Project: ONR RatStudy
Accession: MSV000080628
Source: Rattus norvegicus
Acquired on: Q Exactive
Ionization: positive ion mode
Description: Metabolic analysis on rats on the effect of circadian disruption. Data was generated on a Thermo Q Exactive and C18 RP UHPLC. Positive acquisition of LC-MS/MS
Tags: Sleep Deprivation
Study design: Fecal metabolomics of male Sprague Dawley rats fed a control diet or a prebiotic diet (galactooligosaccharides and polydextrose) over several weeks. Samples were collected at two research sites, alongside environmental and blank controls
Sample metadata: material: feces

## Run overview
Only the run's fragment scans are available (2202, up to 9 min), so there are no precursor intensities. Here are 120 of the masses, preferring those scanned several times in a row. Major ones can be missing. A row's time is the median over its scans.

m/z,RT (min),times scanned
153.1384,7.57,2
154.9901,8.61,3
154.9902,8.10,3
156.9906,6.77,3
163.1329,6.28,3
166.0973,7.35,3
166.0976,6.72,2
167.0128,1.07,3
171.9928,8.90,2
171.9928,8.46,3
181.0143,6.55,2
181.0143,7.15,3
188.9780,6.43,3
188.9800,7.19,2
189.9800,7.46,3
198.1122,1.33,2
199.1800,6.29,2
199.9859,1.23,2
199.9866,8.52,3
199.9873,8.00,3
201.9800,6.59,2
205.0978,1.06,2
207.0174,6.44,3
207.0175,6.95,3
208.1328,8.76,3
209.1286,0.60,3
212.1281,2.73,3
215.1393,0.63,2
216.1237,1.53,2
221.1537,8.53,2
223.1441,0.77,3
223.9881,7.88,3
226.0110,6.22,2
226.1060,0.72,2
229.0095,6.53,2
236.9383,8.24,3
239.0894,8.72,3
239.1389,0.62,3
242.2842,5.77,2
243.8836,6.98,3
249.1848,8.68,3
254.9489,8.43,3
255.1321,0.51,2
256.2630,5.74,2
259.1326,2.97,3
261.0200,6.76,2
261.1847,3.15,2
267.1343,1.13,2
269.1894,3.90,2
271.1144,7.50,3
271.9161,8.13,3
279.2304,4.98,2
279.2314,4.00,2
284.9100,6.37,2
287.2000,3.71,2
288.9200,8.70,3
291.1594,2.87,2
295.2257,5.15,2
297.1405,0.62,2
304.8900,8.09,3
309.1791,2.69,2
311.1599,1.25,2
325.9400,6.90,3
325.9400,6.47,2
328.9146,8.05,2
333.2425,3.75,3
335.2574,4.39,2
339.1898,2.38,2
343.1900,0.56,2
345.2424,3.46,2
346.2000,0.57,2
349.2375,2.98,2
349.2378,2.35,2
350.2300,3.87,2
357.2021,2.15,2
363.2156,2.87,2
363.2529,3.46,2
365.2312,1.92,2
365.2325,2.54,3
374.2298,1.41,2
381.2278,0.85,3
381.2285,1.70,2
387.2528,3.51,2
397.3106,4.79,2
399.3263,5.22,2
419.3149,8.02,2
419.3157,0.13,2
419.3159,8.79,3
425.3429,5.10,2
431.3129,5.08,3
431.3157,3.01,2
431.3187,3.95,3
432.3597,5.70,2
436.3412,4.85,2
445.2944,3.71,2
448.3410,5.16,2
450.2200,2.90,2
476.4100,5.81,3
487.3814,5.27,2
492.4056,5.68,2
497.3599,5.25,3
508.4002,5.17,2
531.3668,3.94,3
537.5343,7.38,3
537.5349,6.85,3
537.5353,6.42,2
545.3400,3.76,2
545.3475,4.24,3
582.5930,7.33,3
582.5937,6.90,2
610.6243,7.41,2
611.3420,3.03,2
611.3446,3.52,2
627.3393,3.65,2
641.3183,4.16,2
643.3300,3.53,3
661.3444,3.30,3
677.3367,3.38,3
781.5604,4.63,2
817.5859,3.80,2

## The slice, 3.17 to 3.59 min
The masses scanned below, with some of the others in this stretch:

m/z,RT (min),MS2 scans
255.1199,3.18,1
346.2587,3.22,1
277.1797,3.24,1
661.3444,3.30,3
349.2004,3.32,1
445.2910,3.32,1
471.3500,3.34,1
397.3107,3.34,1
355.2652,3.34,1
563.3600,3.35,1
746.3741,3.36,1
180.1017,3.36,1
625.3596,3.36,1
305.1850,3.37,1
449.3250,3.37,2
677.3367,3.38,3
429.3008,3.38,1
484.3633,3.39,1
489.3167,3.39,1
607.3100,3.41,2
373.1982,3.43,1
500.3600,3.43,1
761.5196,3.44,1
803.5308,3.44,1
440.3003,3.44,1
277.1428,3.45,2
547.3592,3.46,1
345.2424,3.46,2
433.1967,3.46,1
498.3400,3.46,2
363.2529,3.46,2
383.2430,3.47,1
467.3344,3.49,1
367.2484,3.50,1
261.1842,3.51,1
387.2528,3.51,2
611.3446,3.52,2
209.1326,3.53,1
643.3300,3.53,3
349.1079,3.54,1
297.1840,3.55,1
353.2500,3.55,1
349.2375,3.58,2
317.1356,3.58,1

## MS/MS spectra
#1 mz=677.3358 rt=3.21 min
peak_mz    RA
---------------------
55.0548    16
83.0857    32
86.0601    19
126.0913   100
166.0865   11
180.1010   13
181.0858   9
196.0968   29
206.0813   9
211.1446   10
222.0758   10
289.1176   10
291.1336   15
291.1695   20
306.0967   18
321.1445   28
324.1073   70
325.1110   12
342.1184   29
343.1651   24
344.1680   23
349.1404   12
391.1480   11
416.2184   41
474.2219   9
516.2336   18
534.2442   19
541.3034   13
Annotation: By mass alone: 86.0601 C4H8NO+, 83.0857 C6H11+, 55.0548 C4H7+. No confident formula. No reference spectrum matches.

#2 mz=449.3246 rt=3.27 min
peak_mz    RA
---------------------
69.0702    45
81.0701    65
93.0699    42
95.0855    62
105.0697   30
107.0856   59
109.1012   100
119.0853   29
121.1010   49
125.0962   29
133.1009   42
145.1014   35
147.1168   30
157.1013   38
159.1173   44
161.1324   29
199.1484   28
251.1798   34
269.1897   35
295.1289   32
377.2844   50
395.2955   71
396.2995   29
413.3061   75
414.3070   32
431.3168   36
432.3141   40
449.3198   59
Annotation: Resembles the [M+H]+ spectrum of a known compound (CC(C(O)CCC(C)(C)O)C1CCC2(O)C3=C(CCC12C)C1(C)CC(O)C(O)CC1C(=O)C3, m/z 465.3211); the precursor differs by -O. So [M+H]+ of C27H44O5. Treat the relationship as a lead only.
Assigned peaks: 431.3168 = C27H43O4+ (loss of H2O) | 413.3061 = C27H41O3+ (loss of 2 H2O) | 395.2955 = C27H39O2+ (loss of 3 H2O) | 377.2844 = C27H37O+ | 199.1484 = C15H19+ | 161.1324 = C12H17+ | 159.1173 = C12H15+ | 157.1013 = C12H13+ | 147.1168 = C11H15+ | 145.1014 = C11H13+ | 133.1009 = C10H13+ | 121.1010 = C9H13+ | 119.0853 = C9H11+ | 109.1012 = C8H13+ | 107.0856 = C8H11+ | 105.0697 = C8H9+ | 95.0855 = C7H11+ | 93.0699 = C7H9+ | 81.0701 = C6H9+

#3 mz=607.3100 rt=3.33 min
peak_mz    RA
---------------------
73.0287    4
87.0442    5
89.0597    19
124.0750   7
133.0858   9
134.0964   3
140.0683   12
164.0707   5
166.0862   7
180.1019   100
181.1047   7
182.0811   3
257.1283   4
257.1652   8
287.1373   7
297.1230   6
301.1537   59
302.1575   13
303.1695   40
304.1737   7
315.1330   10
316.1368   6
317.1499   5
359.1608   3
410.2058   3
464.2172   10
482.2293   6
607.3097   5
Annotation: C33H43N4O7+; most likely C33H42N4O7 as [M+H]+. No structure assigned. Likely class: Tetrapyrroles and derivatives.
Assigned peaks: 607.3097 = precursor | 482.2293 = C26H32N3O6+ | 464.2172 = C26H30N3O5+ | 317.1499 = C17H21N2O4+ | 315.1330 = C17H19N2O4+ | 303.1695 = C17H23N2O3+ | 301.1537 = C17H21N2O3+ | 297.1230 = C17H17N2O3+ | 257.1652 = C16H21N2O+ | 180.1019 = C10H14NO2+ | 166.0862 = C9H12NO2+ | 164.0707 = C9H10NO2+ | 140.0683 = C5H8N4O+• | 124.0750 = C7H10NO+ | 87.0442 = C4H7O2+ | 73.0287 = C3H5O2+

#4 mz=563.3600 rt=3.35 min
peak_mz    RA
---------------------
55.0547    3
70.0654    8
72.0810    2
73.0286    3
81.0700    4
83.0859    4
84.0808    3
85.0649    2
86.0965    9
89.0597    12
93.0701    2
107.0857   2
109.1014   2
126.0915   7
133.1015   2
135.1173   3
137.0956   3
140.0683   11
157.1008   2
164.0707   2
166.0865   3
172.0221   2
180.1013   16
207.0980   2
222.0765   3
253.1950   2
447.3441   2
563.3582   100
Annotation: By mass alone: 157.1008 C12H13+, 135.1173 C10H15+, 133.1015 C10H13+, 126.0915 C7H12NO+, 109.1014 C8H13+, 107.0857 C8H11+, 93.0701 C7H9+, 89.0597 C4H9O2+, 86.0965 C5H12N+, 85.0649 C5H9O+, 84.0808 C5H10N+, 83.0859 C6H11+, 81.0700 C6H9+, 73.0286 C3H5O2+, 72.0810 C4H10N+, 70.0654 C4H8N+, 55.0547 C4H7+. Commonly read as 89.0597 (polyethylene glycol unit), 86.0965 (leucine or isoleucine immonium), 84.0808 (lysine or pipecolate immonium), though other structures fit. No confident formula. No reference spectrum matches.

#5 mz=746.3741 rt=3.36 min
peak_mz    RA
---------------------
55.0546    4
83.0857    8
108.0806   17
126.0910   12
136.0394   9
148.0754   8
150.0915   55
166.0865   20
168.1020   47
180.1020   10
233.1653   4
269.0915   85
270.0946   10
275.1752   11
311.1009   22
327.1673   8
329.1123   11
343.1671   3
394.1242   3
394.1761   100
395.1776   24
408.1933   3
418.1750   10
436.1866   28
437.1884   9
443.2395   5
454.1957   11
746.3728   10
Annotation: By mass alone: 150.0915 C9H12NO+, 108.0806 C7H10N+, 83.0857 C6H11+. No confident formula. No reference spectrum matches.

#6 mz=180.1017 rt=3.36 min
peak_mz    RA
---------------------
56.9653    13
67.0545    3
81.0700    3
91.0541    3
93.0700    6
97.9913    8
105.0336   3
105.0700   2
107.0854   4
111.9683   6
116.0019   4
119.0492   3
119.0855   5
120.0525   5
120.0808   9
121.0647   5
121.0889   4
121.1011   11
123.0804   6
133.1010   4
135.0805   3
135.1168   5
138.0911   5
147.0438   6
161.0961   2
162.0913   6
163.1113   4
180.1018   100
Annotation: The ion is C10H14NO2+.
Assigned peaks: 180.1018 = precursor | 162.0913 = C10H12NO+ (loss of H2O) | 138.0911 = C8H12NO+ (loss of C2H2O) | 135.0805 = C9H11O+ (loss of CH3NO) | 123.0804 = C8H11O+ (loss of C2H3NO) | 121.1011 = C9H13+ (loss of CHNO2) | 121.0889 = C8H11N+• | 121.0647 = C8H9O+ (loss of C2H5NO) | 120.0808 = C8H10N+ (loss of C2H4O2) | 119.0855 = C9H11+ (loss of CH3NO2) | 119.0492 = C8H7O+ (loss of C2H7NO) | 107.0854 = C8H11+ (loss of C2H3NO2) | 105.0700 = C8H9+ (loss of C2H5NO2) | 105.0336 = C7H5O+ (loss of C3H9NO) | 93.0700 = C7H9+ (loss of C3H5NO2) | 91.0541 = C7H7+ (loss of C3H7NO2) | 81.0700 = C6H9+ (loss of C4H5NO2) | 67.0545 = C5H7+

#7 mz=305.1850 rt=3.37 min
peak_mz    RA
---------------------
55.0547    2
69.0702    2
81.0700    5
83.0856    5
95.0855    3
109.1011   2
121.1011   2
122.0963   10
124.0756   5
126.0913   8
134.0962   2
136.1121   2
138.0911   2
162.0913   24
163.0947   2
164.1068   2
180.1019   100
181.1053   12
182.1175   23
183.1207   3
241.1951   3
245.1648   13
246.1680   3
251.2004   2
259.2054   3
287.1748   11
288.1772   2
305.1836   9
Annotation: Losses from the precursor: H2O to 287.1748, C2H4O2 to 245.1648. Tentative formulas, best first: C17H25N2O3+, score 0.89. The first would be C17H24N2O3 as [M+H]+. Assuming C17H25N2O3+: fragments: 287.1748 C17H23N2O2+, 245.1648 C15H21N2O+, 182.1175 C10H16NO2+, 180.1019 C10H14NO2+, 162.0913 C10H12NO+, 126.0913 C7H12NO+, 124.0756 C7H10NO+, 122.0963 C8H12N+, 83.0856 C6H11+, 81.0700 C6H9+. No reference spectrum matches.

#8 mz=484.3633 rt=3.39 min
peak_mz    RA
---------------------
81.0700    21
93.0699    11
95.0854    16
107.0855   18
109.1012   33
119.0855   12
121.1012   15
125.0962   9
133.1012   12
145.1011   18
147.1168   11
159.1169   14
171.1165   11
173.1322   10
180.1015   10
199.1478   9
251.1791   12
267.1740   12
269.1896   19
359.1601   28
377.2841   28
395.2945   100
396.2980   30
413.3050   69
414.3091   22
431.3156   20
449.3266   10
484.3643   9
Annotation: C27H50NO6+; most likely C27H46O6 as [M+NH4]+. No structure assigned. Likely class: Steroids and steroid derivatives.
Assigned peaks: 484.3643 = precursor | 449.3266 = C27H45O5+ (loss of H2O + NH3) | 431.3156 = C27H43O4+ (loss of 2 H2O + NH3) | 413.3050 = C27H41O3+ | 395.2945 = C27H39O2+ | 251.1791 = C19H23+ | 199.1478 = C15H19+ | 180.1015 = C10H14NO2+ | 173.1322 = C13H17+ | 171.1165 = C13H15+ | 159.1169 = C12H15+ | 147.1168 = C11H15+ | 145.1011 = C11H13+ | 133.1012 = C10H13+ | 125.0962 = C8H13O+ | 121.1012 = C9H13+ | 119.0855 = C9H11+ | 109.1012 = C8H13+ | 107.0855 = C8H11+ | 95.0854 = C7H11+ | 93.0699 = C7H9+ | 81.0700 = C6H9+

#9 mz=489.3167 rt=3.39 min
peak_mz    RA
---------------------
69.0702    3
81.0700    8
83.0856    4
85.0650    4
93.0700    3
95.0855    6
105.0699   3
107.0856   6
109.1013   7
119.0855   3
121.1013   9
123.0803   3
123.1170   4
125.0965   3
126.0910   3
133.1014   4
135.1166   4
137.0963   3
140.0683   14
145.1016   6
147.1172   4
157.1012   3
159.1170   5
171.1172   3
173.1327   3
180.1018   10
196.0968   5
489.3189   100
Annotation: C27H46NaO6+; most likely C27H46O6 as [M+Na]+. No structure assigned.
Assigned peaks: 489.3189 = precursor | 173.1327 = C13H17+ | 171.1172 = C13H15+ | 159.1170 = C12H15+ | 157.1012 = C12H13+ | 147.1172 = C11H15+ | 145.1016 = C11H13+ | 137.0963 = C9H13O+ | 135.1166 = C10H15+ | 133.1014 = C10H13+ | 125.0965 = C8H13O+ | 123.1170 = C9H15+ | 123.0803 = C8H11O+ | 121.1013 = C9H13+ | 119.0855 = C9H11+ | 109.1013 = C8H13+ | 107.0856 = C8H11+ | 105.0699 = C8H9+ | 95.0855 = C7H11+ | 93.0700 = C7H9+ | 85.0650 = C5H9O+ | 83.0856 = C6H11+ | 81.0700 = C6H9+ | 69.0702 = C5H9+

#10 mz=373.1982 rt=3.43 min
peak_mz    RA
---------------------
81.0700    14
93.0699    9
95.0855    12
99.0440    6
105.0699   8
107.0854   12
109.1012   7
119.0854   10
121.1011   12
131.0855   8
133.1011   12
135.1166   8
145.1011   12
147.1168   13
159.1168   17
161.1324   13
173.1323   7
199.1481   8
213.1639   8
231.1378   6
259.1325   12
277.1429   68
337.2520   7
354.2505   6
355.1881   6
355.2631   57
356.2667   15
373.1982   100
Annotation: C20H30NaO5+; most likely C20H30O5 as [M+Na]+. No structure assigned.
Assigned peaks: 373.1982 = precursor | 355.1881 = C20H28NaO4+ (loss of H2O) | 277.1429 = C16H21O4+ (loss of C4H9NaO) | 259.1325 = C16H19O3+ | 231.1378 = C15H19O2+ | 213.1639 = C16H21+ | 199.1481 = C15H19+ | 173.1323 = C13H17+ | 161.1324 = C12H17+ | 159.1168 = C12H15+ | 147.1168 = C11H15+ | 145.1011 = C11H13+ | 135.1166 = C10H15+ | 133.1011 = C10H13+ | 131.0855 = C10H11+ | 121.1011 = C9H13+ | 119.0854 = C9H11+ | 109.1012 = C8H13+ | 107.0854 = C8H11+ | 105.0699 = C8H9+ | 99.0440 = C5H7O2+ | 95.0855 = C7H11+ | 93.0699 = C7H9+ | 81.0700 = C6H9+

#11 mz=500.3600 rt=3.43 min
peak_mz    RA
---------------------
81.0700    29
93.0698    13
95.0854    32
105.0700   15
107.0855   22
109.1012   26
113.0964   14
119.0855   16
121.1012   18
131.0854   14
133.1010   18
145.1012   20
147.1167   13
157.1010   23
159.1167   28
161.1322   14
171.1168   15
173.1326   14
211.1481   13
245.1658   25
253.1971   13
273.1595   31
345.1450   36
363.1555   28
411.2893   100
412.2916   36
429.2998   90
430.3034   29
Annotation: Tentative composition C27H50NO7+. This scan alone may not settle the call.
Assigned peaks: 429.2998 = C27H41O4+ | 411.2893 = C27H39O3+ | 211.1481 = C16H19+ | 173.1326 = C13H17+ | 171.1168 = C13H15+ | 161.1322 = C12H17+ | 159.1167 = C12H15+ | 157.1010 = C12H13+ | 147.1167 = C11H15+ | 145.1012 = C11H13+ | 133.1010 = C10H13+ | 131.0854 = C10H11+ | 121.1012 = C9H13+ | 119.0855 = C9H11+ | 113.0964 = C7H13O+ | 109.1012 = C8H13+ | 107.0855 = C8H11+ | 105.0700 = C8H9+ | 95.0854 = C7H11+ | 93.0698 = C7H9+ | 81.0700 = C6H9+

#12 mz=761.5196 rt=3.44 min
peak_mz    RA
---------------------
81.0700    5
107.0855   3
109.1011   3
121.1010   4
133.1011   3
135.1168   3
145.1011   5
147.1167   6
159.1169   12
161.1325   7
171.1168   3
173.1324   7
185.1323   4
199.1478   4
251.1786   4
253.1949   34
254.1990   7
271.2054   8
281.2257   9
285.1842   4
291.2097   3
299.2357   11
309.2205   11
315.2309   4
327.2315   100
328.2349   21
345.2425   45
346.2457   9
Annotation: Tentative composition C44H73O10+.
Assigned peaks: 345.2425 = C22H33O3+ | 327.2315 = C22H31O2+ | 315.2309 = C21H31O2+ | 309.2205 = C22H29O+ | 299.2357 = C21H31O+ | 285.1842 = C19H25O2+ | 281.2257 = C21H29+ | 271.2054 = C19H27O+ | 253.1949 = C19H25+ | 185.1323 = C14H17+ | 173.1324 = C13H17+ | 161.1325 = C12H17+ | 159.1169 = C12H15+ | 147.1167 = C11H15+ | 145.1011 = C11H13+ | 81.0700 = C6H9+

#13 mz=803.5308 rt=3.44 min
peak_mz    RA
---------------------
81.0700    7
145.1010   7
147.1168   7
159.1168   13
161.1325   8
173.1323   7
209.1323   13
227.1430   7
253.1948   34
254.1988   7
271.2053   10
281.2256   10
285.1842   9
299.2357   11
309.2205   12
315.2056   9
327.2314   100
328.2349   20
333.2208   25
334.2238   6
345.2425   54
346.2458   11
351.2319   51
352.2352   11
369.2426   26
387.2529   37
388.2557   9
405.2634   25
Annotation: By mass alone: 173.1323 C13H17+, 161.1325 C12H17+, 159.1168 C12H15+, 147.1168 C11H15+, 145.1010 C11H13+, 81.0700 C6H9+. No confident formula. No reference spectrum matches.

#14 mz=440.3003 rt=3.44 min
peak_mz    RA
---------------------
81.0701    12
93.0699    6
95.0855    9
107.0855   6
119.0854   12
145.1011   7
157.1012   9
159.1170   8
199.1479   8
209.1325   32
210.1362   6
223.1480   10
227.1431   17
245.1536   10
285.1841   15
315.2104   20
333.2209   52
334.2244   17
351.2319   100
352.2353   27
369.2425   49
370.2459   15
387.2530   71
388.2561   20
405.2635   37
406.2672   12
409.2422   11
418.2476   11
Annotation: C24H42NO6+; most likely C24H38O6 as [M+NH4]+. No structure assigned. Likely class: Steroids and steroid derivatives.
Assigned peaks: 405.2635 = C24H37O5+ (loss of H2O + NH3) | 387.2530 = C24H35O4+ (loss of 2 H2O + NH3) | 369.2425 = C24H33O3+ | 351.2319 = C24H31O2+ | 227.1431 = C16H19O+ | 223.1480 = C17H19+ | 209.1325 = C16H17+ | 199.1479 = C15H19+ | 159.1170 = C12H15+ | 157.1012 = C12H13+ | 145.1011 = C11H13+ | 119.0854 = C9H11+ | 107.0855 = C8H11+ | 95.0855 = C7H11+ | 93.0699 = C7H9+ | 81.0701 = C6H9+
Candidates for C24H38O6 [M+NH4]+, with the chance of each: CC(CCC(=O)O)C1CCC2C3C(=O)C(O)C4CC(O)CCC4(C)C3CC(O)C12C 15% | CC(CCC(=O)O)C1CCC2C3C(O)CC4CC(O)CCC4(C)C3C(=O)C(O)C12C 11% | CC(CCC(=O)O)C1CCC2C3C(O)CC4CC(=O)C(O)CC4(C)C3CC(O)C12C 5% | none of these 69%

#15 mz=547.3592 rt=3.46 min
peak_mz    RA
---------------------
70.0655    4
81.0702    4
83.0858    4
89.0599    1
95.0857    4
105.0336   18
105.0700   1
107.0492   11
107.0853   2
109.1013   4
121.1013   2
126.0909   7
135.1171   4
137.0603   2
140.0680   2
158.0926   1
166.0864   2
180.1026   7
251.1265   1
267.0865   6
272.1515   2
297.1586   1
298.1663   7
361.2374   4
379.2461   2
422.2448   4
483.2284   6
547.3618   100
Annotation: By mass alone: 137.0603 C8H9O2+, 135.1171 C10H15+, 121.1013 C9H13+, 109.1013 C8H13+, 107.0853 C8H11+, 107.0492 C7H7O+, 105.0700 C8H9+, 95.0857 C7H11+, 89.0599 C4H9O2+, 83.0858 C6H11+, 81.0702 C6H9+, 70.0655 C4H8N+. Commonly read as 70.0655 (proline immonium), though other structures fit. No confident formula. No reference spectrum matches.

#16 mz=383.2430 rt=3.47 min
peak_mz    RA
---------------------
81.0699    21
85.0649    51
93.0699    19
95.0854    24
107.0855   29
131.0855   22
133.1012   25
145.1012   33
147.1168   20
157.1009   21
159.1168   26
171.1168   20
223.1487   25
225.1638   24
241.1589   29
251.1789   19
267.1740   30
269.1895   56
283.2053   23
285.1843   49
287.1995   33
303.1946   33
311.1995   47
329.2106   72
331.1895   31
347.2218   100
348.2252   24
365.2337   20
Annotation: The ion is C21H35O6+. Likely class: Steroids and steroid derivatives.
Assigned peaks: 365.2337 = C21H33O5+ (loss of H2O) | 347.2218 = C21H31O4+ (loss of 2 H2O) | 331.1895 = C20H27O4+ | 329.2106 = C21H29O3+ (loss of 3 H2O) | 311.1995 = C21H27O2+ | 303.1946 = C19H27O3+ | 287.1995 = C19H27O2+ | 285.1843 = C19H25O2+ | 283.2053 = C20H27O+ | 269.1895 = C19H25O+ | 267.1740 = C19H23O+ | 251.1789 = C19H23+ | 171.1168 = C13H15+ | 159.1168 = C12H15+ | 157.1009 = C12H13+ | 147.1168 = C11H15+ | 145.1012 = C11H13+ | 133.1012 = C10H13+ | 131.0855 = C10H11+ | 107.0855 = C8H11+ | 95.0854 = C7H11+ | 93.0699 = C7H9+ | 85.0649 = C5H9O+ | 81.0699 = C6H9+

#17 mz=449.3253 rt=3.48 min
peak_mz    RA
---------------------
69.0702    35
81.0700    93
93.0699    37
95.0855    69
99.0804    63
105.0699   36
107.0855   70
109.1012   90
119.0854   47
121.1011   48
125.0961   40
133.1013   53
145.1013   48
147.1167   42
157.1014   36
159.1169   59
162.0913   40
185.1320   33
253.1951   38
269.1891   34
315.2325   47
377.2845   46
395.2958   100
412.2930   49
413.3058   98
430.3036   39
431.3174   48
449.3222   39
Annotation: Appears at about the same time as scan 8, and together they fit one molecule, C27H46O6, as [M+NH4]+ there and [M+H-H2O]+ here. So this ion is probably C27H45O5+.
Assigned peaks: 449.3222 = precursor | 431.3174 = C27H43O4+ (loss of H2O) | 413.3058 = C27H41O3+ (loss of 2 H2O) | 395.2958 = C27H39O2+ (loss of 3 H2O) | 377.2845 = C27H37O+ | 315.2325 = C21H31O2+ | 185.1320 = C14H17+ | 159.1169 = C12H15+ | 157.1014 = C12H13+ | 147.1167 = C11H15+ | 145.1013 = C11H13+ | 133.1013 = C10H13+ | 125.0961 = C8H13O+ | 121.1011 = C9H13+ | 119.0854 = C9H11+ | 109.1012 = C8H13+ | 107.0855 = C8H11+ | 105.0699 = C8H9+ | 99.0804 = C6H11O+ | 95.0855 = C7H11+ | 93.0699 = C7H9+ | 81.0700 = C6H9+ | 69.0702 = C5H9+

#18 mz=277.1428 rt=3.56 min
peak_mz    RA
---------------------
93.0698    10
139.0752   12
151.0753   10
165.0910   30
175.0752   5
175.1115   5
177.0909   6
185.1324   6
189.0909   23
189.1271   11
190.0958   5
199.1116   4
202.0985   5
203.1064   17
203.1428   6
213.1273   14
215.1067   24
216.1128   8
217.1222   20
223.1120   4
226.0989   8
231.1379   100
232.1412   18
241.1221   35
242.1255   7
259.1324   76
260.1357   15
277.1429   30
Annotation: C16H21O4+; most likely C16H20O4 as [M+H]+. No structure assigned.
Assigned peaks: 277.1429 = precursor | 259.1324 = C16H19O3+ (loss of H2O) | 241.1221 = C16H17O2+ (loss of 2 H2O) | 231.1379 = C15H19O2+ (loss of CH2O2) | 223.1120 = C16H15O+ (loss of 3 H2O) | 217.1222 = C14H17O2+ (loss of C2H4O2) | 215.1067 = C14H15O2+ (loss of C2H6O2) | 213.1273 = C15H17O+ (loss of CH2O2 + H2O) | 203.1428 = C14H19O+ (loss of C2H2O3) | 203.1064 = C13H15O2+ (loss of C3H6O2) | 199.1116 = C14H15O+ (loss of C2H6O3) | 189.1271 = C13H17O+ (loss of C3H4O3) | 189.0909 = C12H13O2+ (loss of C4H8O2) | 185.1324 = C14H17+ (loss of C2H4O4) | 177.0909 = C11H13O2+ | 175.1115 = C12H15O+ | 175.0752 = C11H11O2+ | 165.0910 = C10H13O2+ | 151.0753 = C9H11O2+ | 139.0752 = C8H11O2+ | 93.0698 = C7H9+
Candidates, with the chance of each: CC1=C(C)C(=O)C(CCC2(C)CCC(=O)O2)=C(C)C1=O as [M+H]+ 21% | CC(=CCC1=C(C)C(=O)C(C)=C(C)C1=O)CCC(=O)O as [M+H]+ 16% | Tocopheronic acid, CC1=C(C)C(=O)C(CCC(C)(O)CCC(=O)O)=C(C)C1=O as [M+H-H2O]+ 7% | none of these 56%

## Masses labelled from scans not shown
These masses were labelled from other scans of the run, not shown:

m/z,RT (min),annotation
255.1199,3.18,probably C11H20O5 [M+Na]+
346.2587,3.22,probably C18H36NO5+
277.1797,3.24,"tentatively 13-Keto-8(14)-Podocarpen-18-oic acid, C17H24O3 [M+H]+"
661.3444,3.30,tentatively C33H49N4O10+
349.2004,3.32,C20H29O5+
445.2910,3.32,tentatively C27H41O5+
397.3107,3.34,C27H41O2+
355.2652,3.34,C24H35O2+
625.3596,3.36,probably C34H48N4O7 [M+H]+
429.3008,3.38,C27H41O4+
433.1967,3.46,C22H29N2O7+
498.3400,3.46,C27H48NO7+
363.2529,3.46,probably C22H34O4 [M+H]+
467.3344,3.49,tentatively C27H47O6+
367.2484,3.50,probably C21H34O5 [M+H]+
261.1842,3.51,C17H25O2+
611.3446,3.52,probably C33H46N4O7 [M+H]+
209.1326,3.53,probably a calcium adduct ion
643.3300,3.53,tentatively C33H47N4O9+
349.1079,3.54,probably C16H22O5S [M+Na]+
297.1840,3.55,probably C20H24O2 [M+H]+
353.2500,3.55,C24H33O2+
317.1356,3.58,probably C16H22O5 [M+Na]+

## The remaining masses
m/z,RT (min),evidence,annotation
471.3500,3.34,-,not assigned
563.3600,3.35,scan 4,not assigned
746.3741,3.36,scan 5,not assigned
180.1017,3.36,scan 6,C10H14NO2+
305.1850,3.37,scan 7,not assigned
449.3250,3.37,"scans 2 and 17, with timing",probably [M+H-H2O]+ of the molecule that gives 484.3633 (C27H46O6)
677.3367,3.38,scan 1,not assigned
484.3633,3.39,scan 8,probably C27H46O6 [M+NH4]+
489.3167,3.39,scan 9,probably C27H46O6 [M+Na]+
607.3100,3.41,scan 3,probably C33H42N4O7 [M+H]+
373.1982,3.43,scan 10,probably C20H30O5 [M+Na]+
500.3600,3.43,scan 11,tentatively C27H50NO7+
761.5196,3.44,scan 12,tentatively C44H73O10+
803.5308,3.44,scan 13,not assigned
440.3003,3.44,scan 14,probably C24H38O6 [M+NH4]+
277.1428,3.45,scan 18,probably C16H20O4 [M+H]+
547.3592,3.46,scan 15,not assigned
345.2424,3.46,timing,probably [M+H-H2O]+ of the molecule that gives 363.2529 (C22H34O4)
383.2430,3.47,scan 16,C21H35O6+
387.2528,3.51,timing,probably [M+H-2H2O]+ of the molecule that gives 440.3003 (C24H38O6)
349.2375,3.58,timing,probably [M+H-H2O]+ of the molecule that gives 367.2484 (C21H34O5)

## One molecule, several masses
- At 3.39 min, 2 masses probably come from one molecule, C27H46O6: 484.3633 [M+NH4]+ and 449.3250 [M+H-H2O]+.
- At 3.44 min, 2 masses probably come from one molecule, C24H38O6: 440.3003 [M+NH4]+ and 387.2528 [M+H-2H2O]+.
- At 3.46 min, 2 masses probably come from one molecule, C22H34O4: 363.2529 [M+H]+ and 345.2424 [M+H-H2O]+.
- At 3.50 min, 2 masses probably come from one molecule, C21H34O5: 367.2484 [M+H]+ and 349.2375 [M+H-H2O]+.